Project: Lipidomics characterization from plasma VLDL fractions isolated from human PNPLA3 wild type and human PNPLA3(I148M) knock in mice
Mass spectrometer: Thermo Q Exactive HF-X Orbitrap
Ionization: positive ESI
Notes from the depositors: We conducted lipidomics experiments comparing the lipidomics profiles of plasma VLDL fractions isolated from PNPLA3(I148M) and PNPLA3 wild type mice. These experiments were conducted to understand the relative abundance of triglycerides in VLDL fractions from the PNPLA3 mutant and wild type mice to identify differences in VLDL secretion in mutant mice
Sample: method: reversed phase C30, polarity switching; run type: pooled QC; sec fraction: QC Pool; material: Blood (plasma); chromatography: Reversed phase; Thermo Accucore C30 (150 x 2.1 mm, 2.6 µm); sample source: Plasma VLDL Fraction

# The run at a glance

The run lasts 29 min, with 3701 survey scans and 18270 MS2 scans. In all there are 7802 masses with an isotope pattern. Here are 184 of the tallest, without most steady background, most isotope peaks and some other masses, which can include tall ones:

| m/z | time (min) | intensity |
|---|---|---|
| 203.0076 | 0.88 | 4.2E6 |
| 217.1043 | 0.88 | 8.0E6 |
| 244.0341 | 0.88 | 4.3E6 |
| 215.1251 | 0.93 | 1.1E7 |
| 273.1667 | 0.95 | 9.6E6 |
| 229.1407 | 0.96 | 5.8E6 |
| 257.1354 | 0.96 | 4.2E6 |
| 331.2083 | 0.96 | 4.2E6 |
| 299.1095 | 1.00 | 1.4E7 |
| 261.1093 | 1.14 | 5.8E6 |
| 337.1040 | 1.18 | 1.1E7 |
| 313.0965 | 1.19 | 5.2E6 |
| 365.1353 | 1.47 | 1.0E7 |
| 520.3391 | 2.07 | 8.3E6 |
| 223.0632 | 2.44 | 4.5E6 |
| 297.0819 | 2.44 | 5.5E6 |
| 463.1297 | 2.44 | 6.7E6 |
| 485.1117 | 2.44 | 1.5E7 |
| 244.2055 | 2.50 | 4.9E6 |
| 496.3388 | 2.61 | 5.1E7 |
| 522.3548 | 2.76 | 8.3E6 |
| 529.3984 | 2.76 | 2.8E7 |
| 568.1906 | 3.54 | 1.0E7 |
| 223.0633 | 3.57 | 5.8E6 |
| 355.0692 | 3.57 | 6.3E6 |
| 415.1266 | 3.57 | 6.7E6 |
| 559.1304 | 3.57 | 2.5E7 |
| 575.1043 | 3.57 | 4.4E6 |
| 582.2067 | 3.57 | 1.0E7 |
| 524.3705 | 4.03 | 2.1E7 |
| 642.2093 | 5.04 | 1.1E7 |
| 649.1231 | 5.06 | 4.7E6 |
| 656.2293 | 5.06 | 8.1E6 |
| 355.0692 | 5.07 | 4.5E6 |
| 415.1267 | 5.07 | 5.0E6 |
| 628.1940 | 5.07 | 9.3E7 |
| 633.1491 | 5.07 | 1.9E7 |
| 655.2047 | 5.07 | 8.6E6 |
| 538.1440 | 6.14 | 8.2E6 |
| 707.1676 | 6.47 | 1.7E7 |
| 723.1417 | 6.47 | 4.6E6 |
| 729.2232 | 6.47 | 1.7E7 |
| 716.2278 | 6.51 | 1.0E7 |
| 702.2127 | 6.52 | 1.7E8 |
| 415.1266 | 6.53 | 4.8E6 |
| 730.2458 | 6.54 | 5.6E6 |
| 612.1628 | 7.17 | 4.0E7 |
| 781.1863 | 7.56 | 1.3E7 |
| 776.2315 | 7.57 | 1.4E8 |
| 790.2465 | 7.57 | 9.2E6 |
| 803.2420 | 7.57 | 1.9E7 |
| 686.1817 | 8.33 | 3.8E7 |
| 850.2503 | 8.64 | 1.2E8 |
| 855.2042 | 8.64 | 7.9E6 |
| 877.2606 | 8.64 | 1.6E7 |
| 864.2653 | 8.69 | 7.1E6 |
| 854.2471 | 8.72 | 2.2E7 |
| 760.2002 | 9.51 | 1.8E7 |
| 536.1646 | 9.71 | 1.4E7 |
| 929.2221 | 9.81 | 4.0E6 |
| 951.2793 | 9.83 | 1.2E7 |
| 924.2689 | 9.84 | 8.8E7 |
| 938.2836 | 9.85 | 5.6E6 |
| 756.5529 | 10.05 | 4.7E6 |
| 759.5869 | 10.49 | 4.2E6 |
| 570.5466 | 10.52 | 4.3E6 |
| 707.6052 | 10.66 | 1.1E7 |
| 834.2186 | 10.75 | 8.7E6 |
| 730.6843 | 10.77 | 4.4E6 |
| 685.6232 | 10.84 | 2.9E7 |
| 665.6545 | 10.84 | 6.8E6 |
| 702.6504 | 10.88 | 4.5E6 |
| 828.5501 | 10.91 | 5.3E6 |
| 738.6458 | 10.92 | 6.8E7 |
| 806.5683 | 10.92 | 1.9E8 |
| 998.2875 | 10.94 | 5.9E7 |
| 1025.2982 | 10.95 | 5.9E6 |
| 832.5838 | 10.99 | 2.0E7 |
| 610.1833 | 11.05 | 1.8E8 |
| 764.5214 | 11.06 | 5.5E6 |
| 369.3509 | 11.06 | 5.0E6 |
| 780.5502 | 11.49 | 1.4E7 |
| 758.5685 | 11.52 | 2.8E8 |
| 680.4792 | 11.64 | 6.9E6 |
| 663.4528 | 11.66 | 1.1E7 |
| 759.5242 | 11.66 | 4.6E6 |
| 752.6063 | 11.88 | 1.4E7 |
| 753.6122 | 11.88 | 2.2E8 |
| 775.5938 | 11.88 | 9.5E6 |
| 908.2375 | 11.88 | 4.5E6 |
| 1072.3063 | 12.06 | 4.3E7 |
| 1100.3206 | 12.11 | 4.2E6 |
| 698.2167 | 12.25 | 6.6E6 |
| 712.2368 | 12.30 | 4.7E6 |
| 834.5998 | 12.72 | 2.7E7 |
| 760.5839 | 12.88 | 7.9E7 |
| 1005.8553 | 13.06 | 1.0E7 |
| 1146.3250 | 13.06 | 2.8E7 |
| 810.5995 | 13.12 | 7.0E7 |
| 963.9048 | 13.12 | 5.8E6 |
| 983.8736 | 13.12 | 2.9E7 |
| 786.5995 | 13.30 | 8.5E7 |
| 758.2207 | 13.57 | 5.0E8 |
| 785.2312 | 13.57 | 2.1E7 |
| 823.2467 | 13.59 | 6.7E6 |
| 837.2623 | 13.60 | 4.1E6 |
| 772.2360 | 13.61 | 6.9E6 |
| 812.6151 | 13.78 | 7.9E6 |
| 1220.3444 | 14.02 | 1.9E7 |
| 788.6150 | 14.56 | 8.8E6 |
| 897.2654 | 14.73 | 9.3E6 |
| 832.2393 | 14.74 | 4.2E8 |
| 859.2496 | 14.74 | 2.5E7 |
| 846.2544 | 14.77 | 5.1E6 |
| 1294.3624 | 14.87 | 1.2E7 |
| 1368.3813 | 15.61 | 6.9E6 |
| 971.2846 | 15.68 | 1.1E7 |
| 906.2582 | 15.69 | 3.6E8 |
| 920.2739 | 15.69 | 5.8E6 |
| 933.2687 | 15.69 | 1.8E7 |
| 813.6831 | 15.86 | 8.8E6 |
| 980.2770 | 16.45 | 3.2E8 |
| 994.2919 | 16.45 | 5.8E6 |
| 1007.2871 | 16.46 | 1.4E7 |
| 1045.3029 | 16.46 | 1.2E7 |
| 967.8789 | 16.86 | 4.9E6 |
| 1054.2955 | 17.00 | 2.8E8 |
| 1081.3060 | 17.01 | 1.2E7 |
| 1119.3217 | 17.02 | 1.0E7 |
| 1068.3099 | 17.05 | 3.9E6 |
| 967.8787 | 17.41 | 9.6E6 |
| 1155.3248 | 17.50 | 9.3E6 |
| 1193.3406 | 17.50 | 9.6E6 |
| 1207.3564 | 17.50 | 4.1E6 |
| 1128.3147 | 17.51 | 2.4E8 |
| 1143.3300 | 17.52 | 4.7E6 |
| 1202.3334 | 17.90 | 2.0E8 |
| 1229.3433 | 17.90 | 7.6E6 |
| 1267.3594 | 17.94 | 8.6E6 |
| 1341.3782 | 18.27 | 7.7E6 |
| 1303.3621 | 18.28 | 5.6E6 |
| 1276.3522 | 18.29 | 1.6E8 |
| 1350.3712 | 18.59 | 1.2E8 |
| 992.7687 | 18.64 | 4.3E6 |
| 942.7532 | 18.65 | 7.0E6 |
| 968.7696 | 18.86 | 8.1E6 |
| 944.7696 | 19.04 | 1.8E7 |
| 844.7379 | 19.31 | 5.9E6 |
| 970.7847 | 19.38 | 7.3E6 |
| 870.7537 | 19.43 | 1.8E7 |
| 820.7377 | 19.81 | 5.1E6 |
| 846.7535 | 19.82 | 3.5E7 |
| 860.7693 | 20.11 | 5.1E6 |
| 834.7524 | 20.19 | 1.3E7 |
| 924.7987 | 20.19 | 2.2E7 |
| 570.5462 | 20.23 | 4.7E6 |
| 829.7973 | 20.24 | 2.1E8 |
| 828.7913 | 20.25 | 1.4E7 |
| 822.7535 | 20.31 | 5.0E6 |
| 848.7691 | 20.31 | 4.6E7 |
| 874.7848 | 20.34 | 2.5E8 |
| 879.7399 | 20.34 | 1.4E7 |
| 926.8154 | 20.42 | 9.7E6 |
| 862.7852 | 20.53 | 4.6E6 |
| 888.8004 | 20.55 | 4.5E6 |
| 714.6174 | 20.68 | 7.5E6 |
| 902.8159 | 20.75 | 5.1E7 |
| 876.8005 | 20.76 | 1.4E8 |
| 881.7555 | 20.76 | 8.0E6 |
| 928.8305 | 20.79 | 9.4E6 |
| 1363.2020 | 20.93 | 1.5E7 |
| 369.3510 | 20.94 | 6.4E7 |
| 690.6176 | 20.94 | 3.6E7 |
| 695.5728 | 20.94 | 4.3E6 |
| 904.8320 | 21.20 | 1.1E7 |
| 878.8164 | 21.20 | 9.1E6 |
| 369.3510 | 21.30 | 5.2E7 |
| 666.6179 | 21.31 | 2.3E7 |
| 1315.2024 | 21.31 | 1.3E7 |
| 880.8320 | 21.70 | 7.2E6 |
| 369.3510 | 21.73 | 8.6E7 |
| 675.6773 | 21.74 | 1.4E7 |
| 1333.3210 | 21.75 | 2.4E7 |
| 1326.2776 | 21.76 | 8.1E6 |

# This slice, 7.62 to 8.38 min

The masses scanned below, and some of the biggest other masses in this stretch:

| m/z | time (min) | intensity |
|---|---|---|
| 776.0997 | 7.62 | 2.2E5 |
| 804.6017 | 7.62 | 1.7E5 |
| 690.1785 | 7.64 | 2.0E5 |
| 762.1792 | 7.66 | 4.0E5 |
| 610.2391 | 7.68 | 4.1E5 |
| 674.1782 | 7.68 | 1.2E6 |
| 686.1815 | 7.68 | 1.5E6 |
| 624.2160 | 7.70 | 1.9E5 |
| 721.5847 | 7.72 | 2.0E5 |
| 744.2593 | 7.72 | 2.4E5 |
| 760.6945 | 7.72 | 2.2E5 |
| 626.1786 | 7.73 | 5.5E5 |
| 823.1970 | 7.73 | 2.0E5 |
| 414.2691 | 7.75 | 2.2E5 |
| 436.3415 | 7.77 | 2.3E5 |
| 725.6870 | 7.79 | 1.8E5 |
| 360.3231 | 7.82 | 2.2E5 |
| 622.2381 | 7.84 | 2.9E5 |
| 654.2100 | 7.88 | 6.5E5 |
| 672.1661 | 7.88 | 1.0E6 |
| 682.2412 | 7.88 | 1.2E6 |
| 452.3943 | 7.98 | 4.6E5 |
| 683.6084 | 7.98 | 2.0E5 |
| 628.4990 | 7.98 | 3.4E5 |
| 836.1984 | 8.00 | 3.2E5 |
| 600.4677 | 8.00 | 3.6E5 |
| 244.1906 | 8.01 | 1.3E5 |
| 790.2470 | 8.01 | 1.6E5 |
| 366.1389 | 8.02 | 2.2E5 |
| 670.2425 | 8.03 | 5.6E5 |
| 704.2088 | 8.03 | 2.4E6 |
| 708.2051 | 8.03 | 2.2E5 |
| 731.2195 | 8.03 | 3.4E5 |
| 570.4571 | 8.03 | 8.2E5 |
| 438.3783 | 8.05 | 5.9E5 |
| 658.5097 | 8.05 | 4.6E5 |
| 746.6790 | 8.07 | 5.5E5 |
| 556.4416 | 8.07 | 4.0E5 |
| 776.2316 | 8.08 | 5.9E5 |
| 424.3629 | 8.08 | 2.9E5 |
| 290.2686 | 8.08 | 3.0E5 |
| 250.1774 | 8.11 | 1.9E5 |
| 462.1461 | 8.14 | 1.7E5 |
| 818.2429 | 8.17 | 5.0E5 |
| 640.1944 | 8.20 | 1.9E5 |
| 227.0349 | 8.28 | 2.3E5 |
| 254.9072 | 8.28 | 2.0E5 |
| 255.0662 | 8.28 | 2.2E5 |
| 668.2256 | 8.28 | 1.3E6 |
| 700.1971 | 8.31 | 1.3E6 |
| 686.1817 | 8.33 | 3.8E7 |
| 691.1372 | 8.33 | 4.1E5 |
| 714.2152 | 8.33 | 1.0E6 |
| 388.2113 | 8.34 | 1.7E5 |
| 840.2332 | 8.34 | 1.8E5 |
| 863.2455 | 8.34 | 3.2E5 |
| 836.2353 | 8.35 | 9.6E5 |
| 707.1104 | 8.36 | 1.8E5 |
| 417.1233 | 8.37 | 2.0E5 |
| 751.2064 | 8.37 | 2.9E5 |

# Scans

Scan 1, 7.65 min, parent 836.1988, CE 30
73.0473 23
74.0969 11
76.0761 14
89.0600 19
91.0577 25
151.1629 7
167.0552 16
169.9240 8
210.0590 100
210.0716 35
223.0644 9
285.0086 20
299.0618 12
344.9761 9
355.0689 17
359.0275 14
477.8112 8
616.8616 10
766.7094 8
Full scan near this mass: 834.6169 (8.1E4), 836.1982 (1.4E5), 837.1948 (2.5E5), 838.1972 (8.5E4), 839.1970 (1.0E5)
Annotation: Fragments with one fitting formula: 89.0600 C4H9O2+, 76.0761 C3H10NO+, 74.0969 C4H12N+.

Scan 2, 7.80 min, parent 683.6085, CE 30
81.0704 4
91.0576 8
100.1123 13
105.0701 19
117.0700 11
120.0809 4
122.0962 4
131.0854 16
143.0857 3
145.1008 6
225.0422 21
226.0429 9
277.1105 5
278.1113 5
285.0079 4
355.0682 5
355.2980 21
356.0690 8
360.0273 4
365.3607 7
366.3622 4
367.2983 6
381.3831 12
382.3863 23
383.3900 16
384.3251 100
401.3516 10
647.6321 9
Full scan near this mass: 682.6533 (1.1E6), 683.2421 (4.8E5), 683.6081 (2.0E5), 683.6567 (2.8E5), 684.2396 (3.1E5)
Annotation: Fragments with one fitting formula: 145.1008 C11H13+, 131.0854 C10H11+, 117.0700 C9H9+, 105.0701 C8H9+, 100.1123 C6H14N+. The spectrum may be mixed.

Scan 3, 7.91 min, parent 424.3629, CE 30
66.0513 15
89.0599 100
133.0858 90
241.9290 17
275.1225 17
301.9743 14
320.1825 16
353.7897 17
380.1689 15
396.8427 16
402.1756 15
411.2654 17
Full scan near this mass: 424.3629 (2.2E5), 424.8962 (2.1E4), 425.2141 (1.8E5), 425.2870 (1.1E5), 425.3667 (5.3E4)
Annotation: Tentatively Laureth-5, CCCCCCCCCCCCOCCOCCOCCOCCOCCO or a related isomer (C22H46O6, [M+NH4]+). Class: Organooxygen compounds. This scan alone may not settle the call.

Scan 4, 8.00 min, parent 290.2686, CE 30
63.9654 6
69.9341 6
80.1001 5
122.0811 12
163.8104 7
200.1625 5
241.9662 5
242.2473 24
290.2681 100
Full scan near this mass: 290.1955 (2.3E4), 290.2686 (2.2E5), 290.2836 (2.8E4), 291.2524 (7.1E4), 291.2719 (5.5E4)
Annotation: Tentative composition C16H36NO3+. This scan alone may not settle the call.

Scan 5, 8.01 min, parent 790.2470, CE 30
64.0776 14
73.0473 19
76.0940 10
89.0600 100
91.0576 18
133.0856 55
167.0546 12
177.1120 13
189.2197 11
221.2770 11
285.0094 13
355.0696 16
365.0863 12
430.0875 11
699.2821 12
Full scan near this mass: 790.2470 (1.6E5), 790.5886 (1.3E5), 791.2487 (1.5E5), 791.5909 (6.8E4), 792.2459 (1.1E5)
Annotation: Fragments with one fitting formula: 133.0856 C6H13O3+, 89.0600 C4H9O2+.

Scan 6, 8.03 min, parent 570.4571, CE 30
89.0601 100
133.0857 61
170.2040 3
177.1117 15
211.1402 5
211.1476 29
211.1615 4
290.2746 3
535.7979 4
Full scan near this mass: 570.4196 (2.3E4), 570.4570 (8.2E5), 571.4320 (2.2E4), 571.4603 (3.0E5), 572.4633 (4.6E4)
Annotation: Ion C29H64NO9+, likely [M+NH4]+ of C29H60O9; structure open.
Fragment ions:
  m/z 89.0601 C4H9O2+
  m/z 133.0857 C6H13O3+
  m/z 177.1117 C8H17O4+
  m/z 211.1476 C16H19+
Chance of each structure for C29H60O9 [M+NH4]+:
  0.26 CCCCCCCCCCCC(C)OCCOCCOCCOCCOCCOCCOCCOCCO
  0.14 CCCCCCCCCCCCCOCCOCCOCCOCCOCCOCCOCCOCCO
  0.04 CCCCCCCCCCC(CC)OCCOCCOCCOCCOCCOCCOCCOCCO (in silico)
  0.03 CCCCCCC(CCCCCC)OCCOCCOCCOCCOCCOCCOCCOCCO (in silico)
  0.53 something else

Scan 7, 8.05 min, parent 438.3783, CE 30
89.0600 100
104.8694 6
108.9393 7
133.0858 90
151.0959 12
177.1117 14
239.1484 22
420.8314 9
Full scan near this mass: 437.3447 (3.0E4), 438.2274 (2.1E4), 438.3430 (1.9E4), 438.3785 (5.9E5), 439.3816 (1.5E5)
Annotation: Ion C23H52NO6+, likely [M+NH4]+ of C23H48O6; structure open.
Fragment ions:
  m/z 151.0959 C6H15O4+
  m/z 239.1484 C10H23O6+
Chance of each structure for C23H48O6 [M+NH4]+:
  0.13 2-[2-[2-[2-(2-tridecoxyethoxy)ethoxy]ethoxy]ethoxy]ethanol, CCCCCCCCCCCCCOCCOCCOCCOCCOCCO
  0.08 CCCCCCCCCCCC(C)OCCOCCOCCOCCOCCO (in silico)
  0.03 CCCCCCCC(CCCCC)OCCOCCOCCOCCOCCO
  0.76 something else

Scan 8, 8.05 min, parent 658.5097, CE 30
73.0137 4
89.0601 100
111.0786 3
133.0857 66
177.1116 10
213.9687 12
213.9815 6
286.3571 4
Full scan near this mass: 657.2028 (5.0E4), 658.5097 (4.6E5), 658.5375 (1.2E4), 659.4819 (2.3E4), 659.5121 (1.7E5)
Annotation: Ion C33H72NO11+, likely [M+NH4]+ of C33H68O11; structure open.
Fragment ions:
  m/z 89.0601 C4H9O2+
  m/z 133.0857 C6H13O3+
  m/z 177.1116 C8H17O4+
Chance of each structure for C33H68O11 [M+NH4]+:
  0.15 C13-Alcohol-10-ethoxylate, CCCCCCCCCCCCCOCCOCCOCCOCCOCCOCCOCCOCCOCCOCCO
  0.15 CCCCCCCCCCCC(C)OCCOCCOCCOCCOCCOCCOCCOCCOCCOCCO
  0.05 CC(C)CCCCCCCCCCOCCOCCOCCOCCOCCOCCOCCOCCOCCOCCO
  0.65 something else

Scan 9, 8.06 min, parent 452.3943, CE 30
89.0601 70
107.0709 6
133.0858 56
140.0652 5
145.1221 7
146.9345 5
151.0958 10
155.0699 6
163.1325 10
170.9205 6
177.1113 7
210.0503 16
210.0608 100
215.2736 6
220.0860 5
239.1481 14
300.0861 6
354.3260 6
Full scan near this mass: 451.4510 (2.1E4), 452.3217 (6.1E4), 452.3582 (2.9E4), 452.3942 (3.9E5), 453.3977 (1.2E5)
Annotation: Tentative composition C24H54NO6+. The call may need more than this one scan.

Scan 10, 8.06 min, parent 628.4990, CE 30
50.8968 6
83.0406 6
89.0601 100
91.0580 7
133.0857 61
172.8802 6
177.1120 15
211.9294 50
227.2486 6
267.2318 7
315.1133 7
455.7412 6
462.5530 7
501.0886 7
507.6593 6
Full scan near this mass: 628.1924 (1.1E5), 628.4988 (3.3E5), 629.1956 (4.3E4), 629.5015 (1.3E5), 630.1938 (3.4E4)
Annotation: Tentative composition C32H70NO10+. This scan alone may not settle the call.
Fragment ions:
  m/z 89.0601 C4H9O2+
  m/z 133.0857 C6H13O3+
  m/z 177.1120 C8H17O4+
  m/z 267.2318 C17H31O2+
Chance of each structure for C32H66O10 [M+NH4]+:
  0.24 CCCCCCCCCCCCCCOCCOCCOCCOCCOCCOCCOCCOCCOCCO
  0.76 something else

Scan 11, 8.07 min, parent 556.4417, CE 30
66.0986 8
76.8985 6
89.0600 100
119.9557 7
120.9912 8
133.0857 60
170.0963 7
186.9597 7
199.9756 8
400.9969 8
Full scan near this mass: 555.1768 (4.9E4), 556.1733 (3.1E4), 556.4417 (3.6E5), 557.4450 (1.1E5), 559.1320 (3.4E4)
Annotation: Ion C28H62NO9+, likely [M+NH4]+ of C28H58O9; structure open.
Fragment ions:
  m/z 89.0600 C4H9O2+
  m/z 133.0857 C6H13O3+
  m/z 170.0963 C12H12N+
Chance of each structure for C28H58O9 [M+NH4]+:
  0.46 Octaethylene glycol monododecyl ether, CCCCCCCCCCCCOCCOCCOCCOCCOCCOCCOCCOCCO
  0.13 CCCCCCOCCOCCOCCOCCOCCOCCOCCOCCOCCCCCC
  0.07 CCCCCCCOCCOCCOCCOCCOCCOCCOCCOCCOCCCCC
  0.34 something else

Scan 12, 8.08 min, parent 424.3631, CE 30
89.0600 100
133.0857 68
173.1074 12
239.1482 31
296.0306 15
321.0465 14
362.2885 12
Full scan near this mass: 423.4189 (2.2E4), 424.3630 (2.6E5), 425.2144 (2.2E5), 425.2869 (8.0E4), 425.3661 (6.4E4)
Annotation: [M+NH4]+ of C22H46O6; probably Laureth-5, CCCCCCCCCCCCOCCOCCOCCOCCOCCO or a near isomer.
Fragment ions:
  m/z 239.1482 C10H23O6+
Chance of each structure for C22H46O6 [M+NH4]+:
  0.34 Laureth-5, CCCCCCCCCCCCOCCOCCOCCOCCOCCO
  0.06 CCCCCCCCCCC(C)OCCOCCOCCOCCOCCO
  0.60 something else

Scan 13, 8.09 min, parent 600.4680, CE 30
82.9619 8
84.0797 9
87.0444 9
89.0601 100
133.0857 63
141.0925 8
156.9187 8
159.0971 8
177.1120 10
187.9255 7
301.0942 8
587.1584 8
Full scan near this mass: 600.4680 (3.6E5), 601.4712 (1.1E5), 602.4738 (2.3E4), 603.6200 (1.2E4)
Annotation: Polidocanol, CCCCCCCCCCCCOCCOCCOCCOCCOCCOCCOCCOCCOCCO or a close isomer (C30H62O10, [M+NH4]+).
Fragment ions:
  m/z 87.0444 C4H7O2+
  m/z 89.0601 C4H9O2+
  m/z 133.0857 C6H13O3+
  m/z 177.1120 C8H17O4+
Chance of each structure for C30H62O10 [M+NH4]+:
  0.42 Polidocanol, CCCCCCCCCCCCOCCOCCOCCOCCOCCOCCOCCOCCOCCO
  0.58 something else

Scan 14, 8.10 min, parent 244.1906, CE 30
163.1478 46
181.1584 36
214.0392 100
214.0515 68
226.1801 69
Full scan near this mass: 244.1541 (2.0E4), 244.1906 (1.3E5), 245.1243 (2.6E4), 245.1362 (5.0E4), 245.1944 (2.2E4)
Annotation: Tentative composition C13H26NO3+. Much of the strong signal is not assigned to this ion.

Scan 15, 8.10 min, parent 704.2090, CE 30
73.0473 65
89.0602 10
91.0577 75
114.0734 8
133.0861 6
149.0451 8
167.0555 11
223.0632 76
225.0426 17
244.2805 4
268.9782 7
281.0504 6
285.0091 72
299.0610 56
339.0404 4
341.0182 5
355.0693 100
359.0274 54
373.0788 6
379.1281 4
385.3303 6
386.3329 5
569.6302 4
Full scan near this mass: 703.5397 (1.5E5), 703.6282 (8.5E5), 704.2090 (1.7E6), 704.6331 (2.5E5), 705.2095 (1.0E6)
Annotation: Reads as siloxane background ion.

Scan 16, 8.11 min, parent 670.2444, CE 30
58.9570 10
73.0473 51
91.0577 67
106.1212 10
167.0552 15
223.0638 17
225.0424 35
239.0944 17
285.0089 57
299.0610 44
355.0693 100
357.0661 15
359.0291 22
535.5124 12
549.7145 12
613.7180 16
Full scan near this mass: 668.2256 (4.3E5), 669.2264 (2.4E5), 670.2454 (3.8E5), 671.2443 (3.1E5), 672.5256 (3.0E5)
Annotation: Reads as siloxane background ion.

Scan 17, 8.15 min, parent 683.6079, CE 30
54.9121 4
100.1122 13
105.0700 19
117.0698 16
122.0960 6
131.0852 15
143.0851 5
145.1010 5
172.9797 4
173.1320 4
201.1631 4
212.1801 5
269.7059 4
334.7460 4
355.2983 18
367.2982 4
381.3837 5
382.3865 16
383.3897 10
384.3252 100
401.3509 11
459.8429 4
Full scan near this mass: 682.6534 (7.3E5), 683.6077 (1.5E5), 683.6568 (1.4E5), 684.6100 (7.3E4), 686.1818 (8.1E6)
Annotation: Fragments with one fitting formula: 131.0852 C10H11+, 117.0698 C9H9+, 105.0700 C8H9+, 100.1122 C6H14N+. The spectrum may be mixed.

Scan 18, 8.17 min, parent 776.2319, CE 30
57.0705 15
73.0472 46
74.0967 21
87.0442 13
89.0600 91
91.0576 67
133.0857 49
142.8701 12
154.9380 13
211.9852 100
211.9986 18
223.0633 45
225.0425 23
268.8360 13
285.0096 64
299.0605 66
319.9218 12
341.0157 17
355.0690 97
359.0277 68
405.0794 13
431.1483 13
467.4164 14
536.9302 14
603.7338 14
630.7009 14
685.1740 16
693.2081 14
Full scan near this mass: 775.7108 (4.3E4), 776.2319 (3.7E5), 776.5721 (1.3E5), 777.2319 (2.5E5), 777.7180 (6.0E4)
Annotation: Reads as siloxane background ion. This scan alone may not settle the call.

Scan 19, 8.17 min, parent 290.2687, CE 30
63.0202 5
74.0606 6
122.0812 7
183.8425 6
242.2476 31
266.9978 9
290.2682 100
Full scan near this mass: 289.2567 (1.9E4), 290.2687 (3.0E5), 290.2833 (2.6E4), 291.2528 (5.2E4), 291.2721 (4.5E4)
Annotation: Ion C16H36NO3+, likely [M+H]+ of C16H35NO3; structure open.
Fragment ions:
  m/z 74.0606 C3H8NO+
  m/z 122.0812 C4H12NO3+
  m/z 242.2476 C15H32NO+ (loss of CH4O2)
  m/z 290.2682 C16H36NO3+ precursor
Chance of each structure for C16H35NO3 [M+H]+:
  0.37 N,N-bis(2-hydroxyethyl)dodecan-1-amine oxide, CCCCCCCCCCCC[N+]([O-])(CCO)CCO
  0.63 something else

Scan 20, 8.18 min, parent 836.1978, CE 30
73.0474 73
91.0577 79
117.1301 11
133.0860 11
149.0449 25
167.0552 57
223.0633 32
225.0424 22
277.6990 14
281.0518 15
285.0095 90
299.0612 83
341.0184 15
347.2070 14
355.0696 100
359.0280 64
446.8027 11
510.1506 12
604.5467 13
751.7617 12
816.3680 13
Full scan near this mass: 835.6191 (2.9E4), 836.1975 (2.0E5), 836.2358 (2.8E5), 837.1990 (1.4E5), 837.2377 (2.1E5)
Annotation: Fragments with one fitting formula: 149.0449 C5H9O5+, 133.0860 C6H13O3+. The spectrum may be mixed.

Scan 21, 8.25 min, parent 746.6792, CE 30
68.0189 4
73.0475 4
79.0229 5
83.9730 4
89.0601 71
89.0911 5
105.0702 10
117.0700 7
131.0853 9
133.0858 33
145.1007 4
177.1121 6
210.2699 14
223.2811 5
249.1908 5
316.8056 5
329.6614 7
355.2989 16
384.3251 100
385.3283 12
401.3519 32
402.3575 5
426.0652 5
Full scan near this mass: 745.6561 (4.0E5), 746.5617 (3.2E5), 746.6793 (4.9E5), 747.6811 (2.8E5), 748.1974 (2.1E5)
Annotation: Fragments with one fitting formula: 133.0858 C6H13O3+, 131.0853 C10H11+, 117.0700 C9H9+, 105.0702 C8H9+, 89.0601 C4H9O2+.

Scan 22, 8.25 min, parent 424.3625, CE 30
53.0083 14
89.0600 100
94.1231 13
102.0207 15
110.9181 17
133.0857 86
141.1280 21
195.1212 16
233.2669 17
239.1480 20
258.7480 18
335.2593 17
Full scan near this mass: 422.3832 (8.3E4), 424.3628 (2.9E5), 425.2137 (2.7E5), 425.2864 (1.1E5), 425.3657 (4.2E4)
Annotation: Tentatively Laureth-5, CCCCCCCCCCCCOCCOCCOCCOCCOCCO or a related isomer (C22H46O6, [M+NH4]+). The call may need more than this one scan.
Fragment ions:
  m/z 141.1280 C9H17O+
Chance of each structure for C22H46O6 [M+NH4]+:
  0.18 Laureth-5, CCCCCCCCCCCCOCCOCCOCCOCCOCCO
  0.14 CCCCCCCCCCC(C)OCCOCCOCCOCCOCCO
  0.07 CCCCCCCCCC(CC)OCCOCCOCCOCCOCCO
  0.61 something else

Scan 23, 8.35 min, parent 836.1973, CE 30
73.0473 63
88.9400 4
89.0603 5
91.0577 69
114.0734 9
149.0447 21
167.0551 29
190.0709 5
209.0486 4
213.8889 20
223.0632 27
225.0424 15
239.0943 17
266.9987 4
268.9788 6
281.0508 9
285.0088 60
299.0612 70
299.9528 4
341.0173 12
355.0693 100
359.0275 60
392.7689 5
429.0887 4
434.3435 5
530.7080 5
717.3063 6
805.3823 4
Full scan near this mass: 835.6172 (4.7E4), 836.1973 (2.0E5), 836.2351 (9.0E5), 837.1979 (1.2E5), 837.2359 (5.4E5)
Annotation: Reads as siloxane background ion. The spectrum may be mixed.

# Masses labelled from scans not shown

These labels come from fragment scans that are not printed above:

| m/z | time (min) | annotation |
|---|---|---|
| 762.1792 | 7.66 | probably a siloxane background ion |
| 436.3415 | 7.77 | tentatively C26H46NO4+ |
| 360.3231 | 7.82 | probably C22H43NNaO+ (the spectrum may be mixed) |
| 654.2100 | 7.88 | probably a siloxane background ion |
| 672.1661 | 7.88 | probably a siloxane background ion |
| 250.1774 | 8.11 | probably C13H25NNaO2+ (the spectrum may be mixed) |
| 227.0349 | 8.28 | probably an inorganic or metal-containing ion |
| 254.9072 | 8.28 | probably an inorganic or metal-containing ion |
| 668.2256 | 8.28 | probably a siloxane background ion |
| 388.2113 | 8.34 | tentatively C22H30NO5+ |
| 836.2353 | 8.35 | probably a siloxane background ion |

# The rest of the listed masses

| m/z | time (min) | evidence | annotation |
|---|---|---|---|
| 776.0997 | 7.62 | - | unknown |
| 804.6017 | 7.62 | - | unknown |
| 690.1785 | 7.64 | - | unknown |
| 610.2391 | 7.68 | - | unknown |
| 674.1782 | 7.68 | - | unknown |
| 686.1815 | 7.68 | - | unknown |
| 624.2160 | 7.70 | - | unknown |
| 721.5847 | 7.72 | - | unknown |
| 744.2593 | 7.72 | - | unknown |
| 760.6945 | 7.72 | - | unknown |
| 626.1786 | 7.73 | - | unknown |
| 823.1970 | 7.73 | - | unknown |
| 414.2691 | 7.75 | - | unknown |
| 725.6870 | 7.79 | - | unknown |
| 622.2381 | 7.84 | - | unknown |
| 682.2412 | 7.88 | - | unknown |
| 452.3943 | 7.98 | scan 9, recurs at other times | tentatively C24H54NO6+ (perhaps background, or a peak's tail) |
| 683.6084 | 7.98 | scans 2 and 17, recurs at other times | unknown (perhaps background, or a peak's tail) |
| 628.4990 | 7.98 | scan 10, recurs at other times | tentatively C32H70NO10+ (perhaps background, or a peak's tail) |
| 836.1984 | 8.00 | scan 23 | probably a siloxane background ion |
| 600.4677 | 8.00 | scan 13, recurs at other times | Polidocanol or an isomer, C30H62O10 [M+NH4]+, usually a lab contaminant (perhaps background, or a peak's tail) |
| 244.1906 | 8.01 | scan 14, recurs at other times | tentatively C13H26NO3+ (the spectrum may be mixed) (perhaps background, or a peak's tail) |
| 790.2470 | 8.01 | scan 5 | unknown |
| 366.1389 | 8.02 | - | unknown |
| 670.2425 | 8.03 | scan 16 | probably a siloxane background ion |
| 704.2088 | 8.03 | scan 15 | probably a siloxane background ion |
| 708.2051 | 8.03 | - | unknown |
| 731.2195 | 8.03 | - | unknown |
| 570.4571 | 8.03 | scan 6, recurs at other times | probably C29H60O9 [M+NH4]+ (perhaps background, or a peak's tail) |
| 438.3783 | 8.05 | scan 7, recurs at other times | probably C23H48O6 [M+NH4]+ (perhaps background, or a peak's tail) |
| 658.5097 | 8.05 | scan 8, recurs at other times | probably C33H68O11 [M+NH4]+ (perhaps background, or a peak's tail) |
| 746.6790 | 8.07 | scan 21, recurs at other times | unknown (perhaps background, or a peak's tail) |
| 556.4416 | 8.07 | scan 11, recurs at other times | probably C28H58O9 [M+NH4]+ (perhaps background, or a peak's tail) |
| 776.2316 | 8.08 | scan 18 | probably a siloxane background ion |
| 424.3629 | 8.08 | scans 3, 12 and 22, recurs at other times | likely Laureth-5 or an isomer, C22H46O6 [M+NH4]+, usually a lab contaminant (perhaps background, or a peak's tail) |
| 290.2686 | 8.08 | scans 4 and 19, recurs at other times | probably C16H35NO3 [M+H]+ (perhaps background, or a peak's tail) |
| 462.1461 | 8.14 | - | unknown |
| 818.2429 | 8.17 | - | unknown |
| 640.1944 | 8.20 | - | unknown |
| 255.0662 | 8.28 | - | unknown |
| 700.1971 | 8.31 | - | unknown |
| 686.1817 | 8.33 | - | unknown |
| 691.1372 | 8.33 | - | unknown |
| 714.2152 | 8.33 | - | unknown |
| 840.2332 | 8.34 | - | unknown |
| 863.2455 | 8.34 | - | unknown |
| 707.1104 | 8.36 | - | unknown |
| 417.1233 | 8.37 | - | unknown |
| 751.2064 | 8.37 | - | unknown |